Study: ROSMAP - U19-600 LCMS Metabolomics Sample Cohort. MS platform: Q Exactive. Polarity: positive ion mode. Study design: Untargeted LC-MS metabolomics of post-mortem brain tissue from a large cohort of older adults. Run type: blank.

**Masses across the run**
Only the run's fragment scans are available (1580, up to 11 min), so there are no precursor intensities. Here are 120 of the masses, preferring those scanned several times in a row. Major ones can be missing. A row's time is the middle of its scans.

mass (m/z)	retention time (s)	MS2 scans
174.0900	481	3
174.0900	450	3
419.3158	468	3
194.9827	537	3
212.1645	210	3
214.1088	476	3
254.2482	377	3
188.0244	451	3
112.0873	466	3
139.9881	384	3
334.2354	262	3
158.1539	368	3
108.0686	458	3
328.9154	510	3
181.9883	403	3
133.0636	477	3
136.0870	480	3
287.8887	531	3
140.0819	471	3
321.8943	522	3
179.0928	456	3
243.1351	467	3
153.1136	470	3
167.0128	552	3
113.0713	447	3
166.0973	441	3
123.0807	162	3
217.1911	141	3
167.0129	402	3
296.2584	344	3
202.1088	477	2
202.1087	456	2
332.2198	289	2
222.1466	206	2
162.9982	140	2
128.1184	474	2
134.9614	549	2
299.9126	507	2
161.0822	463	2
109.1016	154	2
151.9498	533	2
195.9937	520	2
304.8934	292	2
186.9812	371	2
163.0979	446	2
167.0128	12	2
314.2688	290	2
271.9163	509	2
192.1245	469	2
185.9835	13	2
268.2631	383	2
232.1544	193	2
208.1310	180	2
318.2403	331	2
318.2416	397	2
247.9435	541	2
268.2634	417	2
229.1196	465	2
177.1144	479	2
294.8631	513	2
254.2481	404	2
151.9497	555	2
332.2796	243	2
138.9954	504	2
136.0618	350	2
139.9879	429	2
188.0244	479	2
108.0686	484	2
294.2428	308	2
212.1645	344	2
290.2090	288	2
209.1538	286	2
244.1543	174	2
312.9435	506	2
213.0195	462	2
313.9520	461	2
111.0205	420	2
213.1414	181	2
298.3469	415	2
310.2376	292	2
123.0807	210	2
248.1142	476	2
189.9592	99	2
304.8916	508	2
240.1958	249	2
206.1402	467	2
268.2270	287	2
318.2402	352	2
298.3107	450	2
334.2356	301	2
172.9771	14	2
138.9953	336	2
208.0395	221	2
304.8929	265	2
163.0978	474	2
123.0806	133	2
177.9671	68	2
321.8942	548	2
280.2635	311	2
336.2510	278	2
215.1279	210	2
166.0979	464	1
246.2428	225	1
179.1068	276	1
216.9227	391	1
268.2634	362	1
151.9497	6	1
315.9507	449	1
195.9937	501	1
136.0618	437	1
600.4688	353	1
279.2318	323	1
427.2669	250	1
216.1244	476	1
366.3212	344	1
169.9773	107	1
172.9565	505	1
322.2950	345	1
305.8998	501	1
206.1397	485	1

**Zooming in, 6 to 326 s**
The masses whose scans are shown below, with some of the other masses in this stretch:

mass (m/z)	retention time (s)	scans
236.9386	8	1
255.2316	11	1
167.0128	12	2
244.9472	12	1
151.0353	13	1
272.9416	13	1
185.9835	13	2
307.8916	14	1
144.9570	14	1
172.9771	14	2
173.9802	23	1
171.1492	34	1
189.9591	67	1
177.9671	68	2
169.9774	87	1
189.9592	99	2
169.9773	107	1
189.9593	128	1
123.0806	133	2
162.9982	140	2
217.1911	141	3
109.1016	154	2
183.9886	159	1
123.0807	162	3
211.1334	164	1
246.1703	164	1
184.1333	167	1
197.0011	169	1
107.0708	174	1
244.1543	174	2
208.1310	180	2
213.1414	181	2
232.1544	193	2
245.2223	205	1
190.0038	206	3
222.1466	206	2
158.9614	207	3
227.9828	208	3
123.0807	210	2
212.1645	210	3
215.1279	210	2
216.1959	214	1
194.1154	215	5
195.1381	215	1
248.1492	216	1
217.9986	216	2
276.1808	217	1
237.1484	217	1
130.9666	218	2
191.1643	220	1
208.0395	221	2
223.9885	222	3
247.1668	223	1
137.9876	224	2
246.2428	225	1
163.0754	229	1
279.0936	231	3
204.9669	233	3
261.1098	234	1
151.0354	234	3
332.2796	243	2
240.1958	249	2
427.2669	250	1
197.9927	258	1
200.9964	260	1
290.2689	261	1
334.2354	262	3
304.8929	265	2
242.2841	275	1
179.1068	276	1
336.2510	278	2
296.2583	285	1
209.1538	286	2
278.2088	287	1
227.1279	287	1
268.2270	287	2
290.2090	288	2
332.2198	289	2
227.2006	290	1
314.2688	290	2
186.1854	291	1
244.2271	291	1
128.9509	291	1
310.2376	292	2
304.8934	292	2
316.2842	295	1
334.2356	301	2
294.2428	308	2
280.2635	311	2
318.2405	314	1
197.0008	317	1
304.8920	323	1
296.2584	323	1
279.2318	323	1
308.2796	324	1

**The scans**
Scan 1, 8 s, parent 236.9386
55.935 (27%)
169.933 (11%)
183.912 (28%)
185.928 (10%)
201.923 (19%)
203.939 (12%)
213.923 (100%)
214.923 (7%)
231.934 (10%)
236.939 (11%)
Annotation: Likely inorganic or metal-containing ion.

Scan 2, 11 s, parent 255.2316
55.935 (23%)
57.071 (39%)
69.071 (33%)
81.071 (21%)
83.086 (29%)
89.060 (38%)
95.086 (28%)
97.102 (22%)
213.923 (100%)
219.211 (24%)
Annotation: Composition C16H31O2+; not identified further.
Fragment ions:
  219.211 = C16H27+ (loss of 2 H2O)
  97.102 = C7H13+
  95.086 = C7H11+
  83.086 = C6H11+
  81.071 = C6H9+
  69.071 = C5H9+
  57.071 = C4H9+

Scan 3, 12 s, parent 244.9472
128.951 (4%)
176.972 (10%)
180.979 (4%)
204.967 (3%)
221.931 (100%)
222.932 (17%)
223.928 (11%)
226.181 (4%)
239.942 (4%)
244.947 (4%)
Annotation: Likely inorganic or metal-containing ion.

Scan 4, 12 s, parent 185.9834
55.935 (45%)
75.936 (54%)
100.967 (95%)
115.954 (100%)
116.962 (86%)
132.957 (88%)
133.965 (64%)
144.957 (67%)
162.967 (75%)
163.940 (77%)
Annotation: Likely inorganic or metal-containing ion.

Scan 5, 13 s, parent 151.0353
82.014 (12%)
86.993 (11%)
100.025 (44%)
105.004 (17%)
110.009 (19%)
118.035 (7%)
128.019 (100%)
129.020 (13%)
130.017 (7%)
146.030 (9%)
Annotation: Likely magnesium adduct ion: MgC5H7N2O2+.

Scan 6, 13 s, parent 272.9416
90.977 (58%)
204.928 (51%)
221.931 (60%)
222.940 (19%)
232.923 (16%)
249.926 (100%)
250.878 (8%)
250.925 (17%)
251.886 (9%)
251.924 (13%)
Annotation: Likely inorganic or metal-containing ion.

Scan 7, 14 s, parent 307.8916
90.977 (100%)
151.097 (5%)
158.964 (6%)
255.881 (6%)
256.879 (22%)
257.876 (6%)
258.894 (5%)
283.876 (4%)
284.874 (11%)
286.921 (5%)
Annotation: Likely inorganic or metal-containing ion.

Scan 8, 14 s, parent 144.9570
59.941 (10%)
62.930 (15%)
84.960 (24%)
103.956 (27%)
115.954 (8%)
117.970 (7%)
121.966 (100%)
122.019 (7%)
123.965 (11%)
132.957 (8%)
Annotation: Likely inorganic or metal-containing ion. A better scan would help confirm this.

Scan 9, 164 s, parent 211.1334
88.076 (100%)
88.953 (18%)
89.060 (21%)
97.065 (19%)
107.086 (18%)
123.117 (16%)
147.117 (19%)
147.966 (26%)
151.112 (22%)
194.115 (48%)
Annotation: C12H19O3+; most likely C12H18O3 as [M+H]+. No structure assigned.
Fragment ions:
  151.112 = C10H15O+ (loss of C2H4O2)
  147.117 = C11H15+ (loss of CH2O2 + H2O)
  123.117 = C9H15+ (loss of C3H4O3)
  107.086 = C8H11+
  97.065 = C6H9O+

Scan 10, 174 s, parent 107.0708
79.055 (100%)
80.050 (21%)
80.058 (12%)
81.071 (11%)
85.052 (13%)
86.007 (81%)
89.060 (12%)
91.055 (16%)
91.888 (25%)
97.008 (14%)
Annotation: Composition C4H11O3+; not identified further. A better scan would help confirm this. Much of the strong signal is not assigned to this ion.

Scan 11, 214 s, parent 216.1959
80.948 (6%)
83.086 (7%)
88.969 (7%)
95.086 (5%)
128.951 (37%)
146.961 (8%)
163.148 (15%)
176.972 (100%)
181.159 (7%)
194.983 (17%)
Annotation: Composition C12H26NO2+; not identified further. Much of the strong signal is not assigned to this ion.

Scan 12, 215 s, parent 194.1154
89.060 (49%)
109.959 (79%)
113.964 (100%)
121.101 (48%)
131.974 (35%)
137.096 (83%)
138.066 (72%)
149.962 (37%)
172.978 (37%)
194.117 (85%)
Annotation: Likely inorganic or metal-containing ion. A better scan would help confirm this.

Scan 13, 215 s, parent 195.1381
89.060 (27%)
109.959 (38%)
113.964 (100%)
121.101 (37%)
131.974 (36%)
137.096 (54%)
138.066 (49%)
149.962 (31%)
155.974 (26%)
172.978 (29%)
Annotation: C12H19O2+; most likely C12H18O2 as [M+H]+. No structure assigned.

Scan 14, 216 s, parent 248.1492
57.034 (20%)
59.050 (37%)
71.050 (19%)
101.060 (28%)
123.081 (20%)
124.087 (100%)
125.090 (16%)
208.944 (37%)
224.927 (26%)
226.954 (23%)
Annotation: Best ion formula, uncertain: C12H26NS2+. The call may need more than this one scan. Much of the strong signal is not assigned to this ion.

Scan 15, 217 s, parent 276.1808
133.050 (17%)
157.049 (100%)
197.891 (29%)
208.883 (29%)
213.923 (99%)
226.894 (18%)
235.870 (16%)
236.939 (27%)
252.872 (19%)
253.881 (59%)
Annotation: C13H26NO5+; most likely C13H22O5 as [M+NH4]+. No structure assigned. Much of the strong signal is not assigned to this ion.

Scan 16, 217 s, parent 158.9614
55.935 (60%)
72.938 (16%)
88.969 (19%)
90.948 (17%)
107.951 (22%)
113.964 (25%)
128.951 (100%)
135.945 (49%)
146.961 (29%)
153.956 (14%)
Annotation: Likely salt cluster ion.

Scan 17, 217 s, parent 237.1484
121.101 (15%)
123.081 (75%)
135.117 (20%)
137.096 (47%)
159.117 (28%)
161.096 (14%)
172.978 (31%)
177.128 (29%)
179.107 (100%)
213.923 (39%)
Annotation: C14H21O3+; most likely C14H20O3 as [M+H]+. No structure assigned.
Ranked candidates for C14H20O3 [M+H]+:
  47% CC(=O)C=C(C)C12OOC(C=C1C)CC2(C)C
  12% CC(=O)C=C(C)C12OC1(C)C1OC1CC2(C)C
  10% 4-[5-(4-oxopentan-2-yl)furan-2-yl]pentan-2-one, CC(=O)CC(C)c1ccc(C(C)CC(C)=O)o1
  31% other
Fragment ions:
  179.107 = C11H15O2+ (loss of C3H6O)
  177.128 = C12H17O+ (loss of C2H4O2)
  161.096 = C11H13O+ (loss of C3H8O2)
  159.117 = C12H15+ (loss of C2H6O3)
  137.096 = C9H13O+
  135.117 = C10H15+
  123.081 = C8H11O+
  121.101 = C9H13+

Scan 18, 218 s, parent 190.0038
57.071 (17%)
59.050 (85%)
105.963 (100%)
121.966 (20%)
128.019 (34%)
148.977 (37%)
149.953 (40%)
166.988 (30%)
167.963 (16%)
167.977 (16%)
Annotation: Likely inorganic or metal-containing ion.

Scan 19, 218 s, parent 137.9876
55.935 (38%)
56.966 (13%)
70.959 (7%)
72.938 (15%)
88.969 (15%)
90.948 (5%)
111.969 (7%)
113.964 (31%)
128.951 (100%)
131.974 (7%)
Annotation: Likely inorganic or metal-containing ion.

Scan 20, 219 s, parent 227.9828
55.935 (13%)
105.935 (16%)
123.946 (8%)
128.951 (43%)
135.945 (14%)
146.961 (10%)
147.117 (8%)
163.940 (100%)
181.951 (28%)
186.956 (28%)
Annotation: Likely inorganic or metal-containing ion.

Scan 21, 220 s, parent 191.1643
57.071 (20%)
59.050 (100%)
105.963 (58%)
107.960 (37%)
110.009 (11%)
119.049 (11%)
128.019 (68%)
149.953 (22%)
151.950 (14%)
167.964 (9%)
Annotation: C10H23O3+; most likely C10H22O3 as [M+H]+. No structure assigned. Much of the strong signal is not assigned to this ion.

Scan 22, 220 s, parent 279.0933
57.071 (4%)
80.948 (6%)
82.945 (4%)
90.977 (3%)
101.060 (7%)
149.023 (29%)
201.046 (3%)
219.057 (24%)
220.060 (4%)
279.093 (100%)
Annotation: Composition C18H16OP+; not identified further. A better scan would help confirm this.

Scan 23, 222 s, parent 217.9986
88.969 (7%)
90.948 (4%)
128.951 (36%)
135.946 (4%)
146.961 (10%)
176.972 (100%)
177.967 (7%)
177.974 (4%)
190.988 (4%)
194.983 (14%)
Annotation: Likely inorganic or metal-containing ion.

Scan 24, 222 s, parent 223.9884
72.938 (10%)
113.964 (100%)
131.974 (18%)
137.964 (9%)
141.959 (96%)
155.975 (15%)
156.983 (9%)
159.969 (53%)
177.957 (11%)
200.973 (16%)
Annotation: Likely inorganic or metal-containing ion.

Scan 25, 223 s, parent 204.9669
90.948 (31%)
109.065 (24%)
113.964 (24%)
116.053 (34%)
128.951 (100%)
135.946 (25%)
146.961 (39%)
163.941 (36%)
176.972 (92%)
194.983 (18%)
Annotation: Likely inorganic or metal-containing ion.

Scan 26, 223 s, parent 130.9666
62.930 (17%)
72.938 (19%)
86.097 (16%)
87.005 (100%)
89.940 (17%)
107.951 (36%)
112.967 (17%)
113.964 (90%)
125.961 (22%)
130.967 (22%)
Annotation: No formula scored well. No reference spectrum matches.

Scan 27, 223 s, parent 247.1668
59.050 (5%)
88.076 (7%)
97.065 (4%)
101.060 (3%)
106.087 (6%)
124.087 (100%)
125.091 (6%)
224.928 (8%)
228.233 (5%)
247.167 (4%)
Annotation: Best ion formula, uncertain: C12H19N6+. A better scan would help confirm this.
Fragment ions:
  247.167 = C12H19N6+ (precursor)
  124.087 = C6H10N3+

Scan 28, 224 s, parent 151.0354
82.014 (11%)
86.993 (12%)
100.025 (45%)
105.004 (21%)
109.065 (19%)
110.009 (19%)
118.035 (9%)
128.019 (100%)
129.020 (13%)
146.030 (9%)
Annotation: Likely magnesium adduct ion: MgC5H7N2O2+.

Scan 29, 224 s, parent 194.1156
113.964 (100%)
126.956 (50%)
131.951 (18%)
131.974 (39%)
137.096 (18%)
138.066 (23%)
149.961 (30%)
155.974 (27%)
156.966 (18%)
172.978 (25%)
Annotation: Likely inorganic or metal-containing ion.

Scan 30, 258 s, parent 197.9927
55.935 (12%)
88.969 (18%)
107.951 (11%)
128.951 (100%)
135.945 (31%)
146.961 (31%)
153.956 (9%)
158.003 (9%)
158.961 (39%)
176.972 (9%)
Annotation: Likely inorganic or metal-containing ion.

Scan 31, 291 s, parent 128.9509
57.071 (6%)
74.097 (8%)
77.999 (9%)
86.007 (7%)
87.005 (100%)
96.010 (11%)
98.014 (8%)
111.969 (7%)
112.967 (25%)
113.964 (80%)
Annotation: No formula scored well. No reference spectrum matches.

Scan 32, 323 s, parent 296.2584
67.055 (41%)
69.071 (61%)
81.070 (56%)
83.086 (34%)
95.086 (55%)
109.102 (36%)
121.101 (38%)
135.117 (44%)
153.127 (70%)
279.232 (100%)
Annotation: Composition C18H34NO2+; not identified further.
Fragment ions:
  279.232 = C18H31O2+ (loss of NH3)
  153.127 = C10H17O+
  135.117 = C10H15+
  121.101 = C9H13+
  109.102 = C8H13+
  95.086 = C7H11+
  83.086 = C6H11+
  81.070 = C6H9+
  69.071 = C5H9+
  67.055 = C5H7+

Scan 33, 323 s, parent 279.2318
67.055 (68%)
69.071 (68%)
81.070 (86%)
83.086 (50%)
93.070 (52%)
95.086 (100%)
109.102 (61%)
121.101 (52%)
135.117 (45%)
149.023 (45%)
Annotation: Composition C18H31O2+; not identified further. Likely class: Fatty Acyls.
Fragment ions:
  135.117 = C10H15+
  121.101 = C9H13+
  109.102 = C8H13+
  95.086 = C7H11+
  93.070 = C7H9+
  83.086 = C6H11+
  81.070 = C6H9+
  69.071 = C5H9+
  67.055 = C5H7+

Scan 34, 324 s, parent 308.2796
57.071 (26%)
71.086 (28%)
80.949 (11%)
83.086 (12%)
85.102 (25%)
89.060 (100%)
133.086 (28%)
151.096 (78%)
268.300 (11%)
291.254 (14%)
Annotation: C16H38NO4+; most likely C16H34O4 as [M+NH4]+. No structure assigned. Likely class: Organooxygen compounds.
Ranked candidates for C16H34O4 [M+NH4]+:
  49% 2-[2-(2-decoxyethoxy)ethoxy]ethanol, CCCCCCCCCCOCCOCCOCCO
  14% 2-[2-[2-(8-methylnonoxy)ethoxy]ethoxy]ethanol, CC(C)CCCCCCCOCCOCCOCCO
  6% 2-[2-[2-(3-methylnonoxy)ethoxy]ethoxy]ethanol, CCCCCCC(C)CCOCCOCCOCCO
  4% 2-[2-[2-(7-methylnonoxy)ethoxy]ethoxy]ethanol, CCC(C)CCCCCCOCCOCCOCCO
  27% other
Fragment ions:
  291.254 = C16H35O4+ (loss of NH3)
  151.096 = C6H15O4+
  85.102 = C6H13+
  83.086 = C6H11+
  71.086 = C5H11+
  57.071 = C4H9+

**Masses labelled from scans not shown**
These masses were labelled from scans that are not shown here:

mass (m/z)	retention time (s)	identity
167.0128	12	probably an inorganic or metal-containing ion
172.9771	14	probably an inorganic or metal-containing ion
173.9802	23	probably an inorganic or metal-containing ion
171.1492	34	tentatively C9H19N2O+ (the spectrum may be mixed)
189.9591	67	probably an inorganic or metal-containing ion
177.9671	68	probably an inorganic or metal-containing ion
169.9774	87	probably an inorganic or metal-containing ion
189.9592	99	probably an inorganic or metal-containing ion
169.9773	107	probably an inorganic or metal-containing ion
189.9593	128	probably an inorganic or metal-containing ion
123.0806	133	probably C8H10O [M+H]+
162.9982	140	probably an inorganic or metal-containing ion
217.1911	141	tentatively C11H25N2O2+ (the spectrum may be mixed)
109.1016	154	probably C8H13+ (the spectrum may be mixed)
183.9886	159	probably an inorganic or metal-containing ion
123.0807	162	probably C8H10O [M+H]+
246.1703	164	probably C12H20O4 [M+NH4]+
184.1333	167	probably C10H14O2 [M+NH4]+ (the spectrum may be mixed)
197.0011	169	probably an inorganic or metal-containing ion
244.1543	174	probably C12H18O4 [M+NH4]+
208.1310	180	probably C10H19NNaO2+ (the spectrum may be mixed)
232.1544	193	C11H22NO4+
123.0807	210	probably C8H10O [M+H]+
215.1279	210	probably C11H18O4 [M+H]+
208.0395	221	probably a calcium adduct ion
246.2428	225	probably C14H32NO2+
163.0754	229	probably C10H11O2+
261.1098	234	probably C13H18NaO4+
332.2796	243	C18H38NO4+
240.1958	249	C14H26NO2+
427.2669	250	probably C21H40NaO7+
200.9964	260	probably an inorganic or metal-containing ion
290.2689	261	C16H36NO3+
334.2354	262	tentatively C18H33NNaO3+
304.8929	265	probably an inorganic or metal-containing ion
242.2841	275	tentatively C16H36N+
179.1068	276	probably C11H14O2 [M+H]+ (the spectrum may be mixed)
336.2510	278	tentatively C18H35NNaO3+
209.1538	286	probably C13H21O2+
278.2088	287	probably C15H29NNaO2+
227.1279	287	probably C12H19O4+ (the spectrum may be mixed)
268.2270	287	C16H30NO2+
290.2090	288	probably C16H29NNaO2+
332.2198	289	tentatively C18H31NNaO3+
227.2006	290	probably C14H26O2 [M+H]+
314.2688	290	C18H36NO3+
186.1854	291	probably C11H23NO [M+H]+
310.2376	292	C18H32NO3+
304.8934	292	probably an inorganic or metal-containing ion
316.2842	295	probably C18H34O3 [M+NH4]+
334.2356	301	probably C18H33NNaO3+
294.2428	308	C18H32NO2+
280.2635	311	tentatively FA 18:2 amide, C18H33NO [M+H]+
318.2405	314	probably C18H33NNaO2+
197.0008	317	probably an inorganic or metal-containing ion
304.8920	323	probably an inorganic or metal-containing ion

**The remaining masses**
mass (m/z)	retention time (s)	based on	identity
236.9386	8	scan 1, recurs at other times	probably an inorganic or metal-containing ion (perhaps background, or a peak's tail)
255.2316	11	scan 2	C16H31O2+
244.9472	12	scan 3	probably an inorganic or metal-containing ion
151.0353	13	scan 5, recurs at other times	probably a magnesium adduct ion (perhaps background, or a peak's tail)
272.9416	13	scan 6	probably an inorganic or metal-containing ion
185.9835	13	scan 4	probably an inorganic or metal-containing ion
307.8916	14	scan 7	probably an inorganic or metal-containing ion
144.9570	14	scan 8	probably an inorganic or metal-containing ion
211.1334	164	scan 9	probably C12H18O3 [M+H]+
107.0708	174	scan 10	probably C4H11O3+ (the spectrum may be mixed)
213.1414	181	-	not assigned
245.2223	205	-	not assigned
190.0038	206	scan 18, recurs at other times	probably an inorganic or metal-containing ion (perhaps background, or a peak's tail)
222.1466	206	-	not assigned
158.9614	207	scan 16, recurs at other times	probably a salt cluster ion (perhaps background, or a peak's tail)
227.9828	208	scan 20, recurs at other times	probably an inorganic or metal-containing ion (perhaps background, or a peak's tail)
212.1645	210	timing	probably [M+NH4]+ of the molecule that gives 195.1381 (C12H18O2)
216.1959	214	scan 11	probably C12H26NO2+ (the spectrum may be mixed)
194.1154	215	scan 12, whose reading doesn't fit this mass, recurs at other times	not assigned (perhaps background, or a peak's tail)
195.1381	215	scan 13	probably C12H18O2 [M+H]+
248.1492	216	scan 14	tentatively C12H26NS2+ (the spectrum may be mixed)
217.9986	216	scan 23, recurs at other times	probably an inorganic or metal-containing ion (perhaps background, or a peak's tail)
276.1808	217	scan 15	probably C13H22O5 [M+NH4]+ (the spectrum may be mixed)
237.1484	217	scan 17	probably C14H20O3 [M+H]+
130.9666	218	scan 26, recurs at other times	not assigned (perhaps background, or a peak's tail)
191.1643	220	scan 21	probably C10H22O3 [M+H]+ (the spectrum may be mixed)
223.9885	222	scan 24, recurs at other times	probably an inorganic or metal-containing ion (perhaps background, or a peak's tail)
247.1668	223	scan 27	tentatively C12H19N6+
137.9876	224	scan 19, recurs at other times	probably an inorganic or metal-containing ion (perhaps background, or a peak's tail)
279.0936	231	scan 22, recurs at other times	probably C18H16OP+ (perhaps background, or a peak's tail)
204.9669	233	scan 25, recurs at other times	probably an inorganic or metal-containing ion (perhaps background, or a peak's tail)
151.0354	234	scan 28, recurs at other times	probably a magnesium adduct ion (perhaps background, or a peak's tail)
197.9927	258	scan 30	probably an inorganic or metal-containing ion
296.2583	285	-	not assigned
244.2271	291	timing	probably [M+NH4]+ of the molecule that gives 227.2006 (C14H26O2)
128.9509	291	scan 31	not assigned
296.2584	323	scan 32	C18H34NO2+
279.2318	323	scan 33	C18H31O2+
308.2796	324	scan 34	probably C16H34O4 [M+NH4]+

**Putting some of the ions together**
- At 215 s, 2 masses probably come from one molecule, C12H18O2: 195.1381 [M+H]+ and 212.1645 [M+NH4]+.
- At 290 s, 2 masses probably come from one molecule, C14H26O2: 227.2006 [M+H]+ and 244.2271 [M+NH4]+.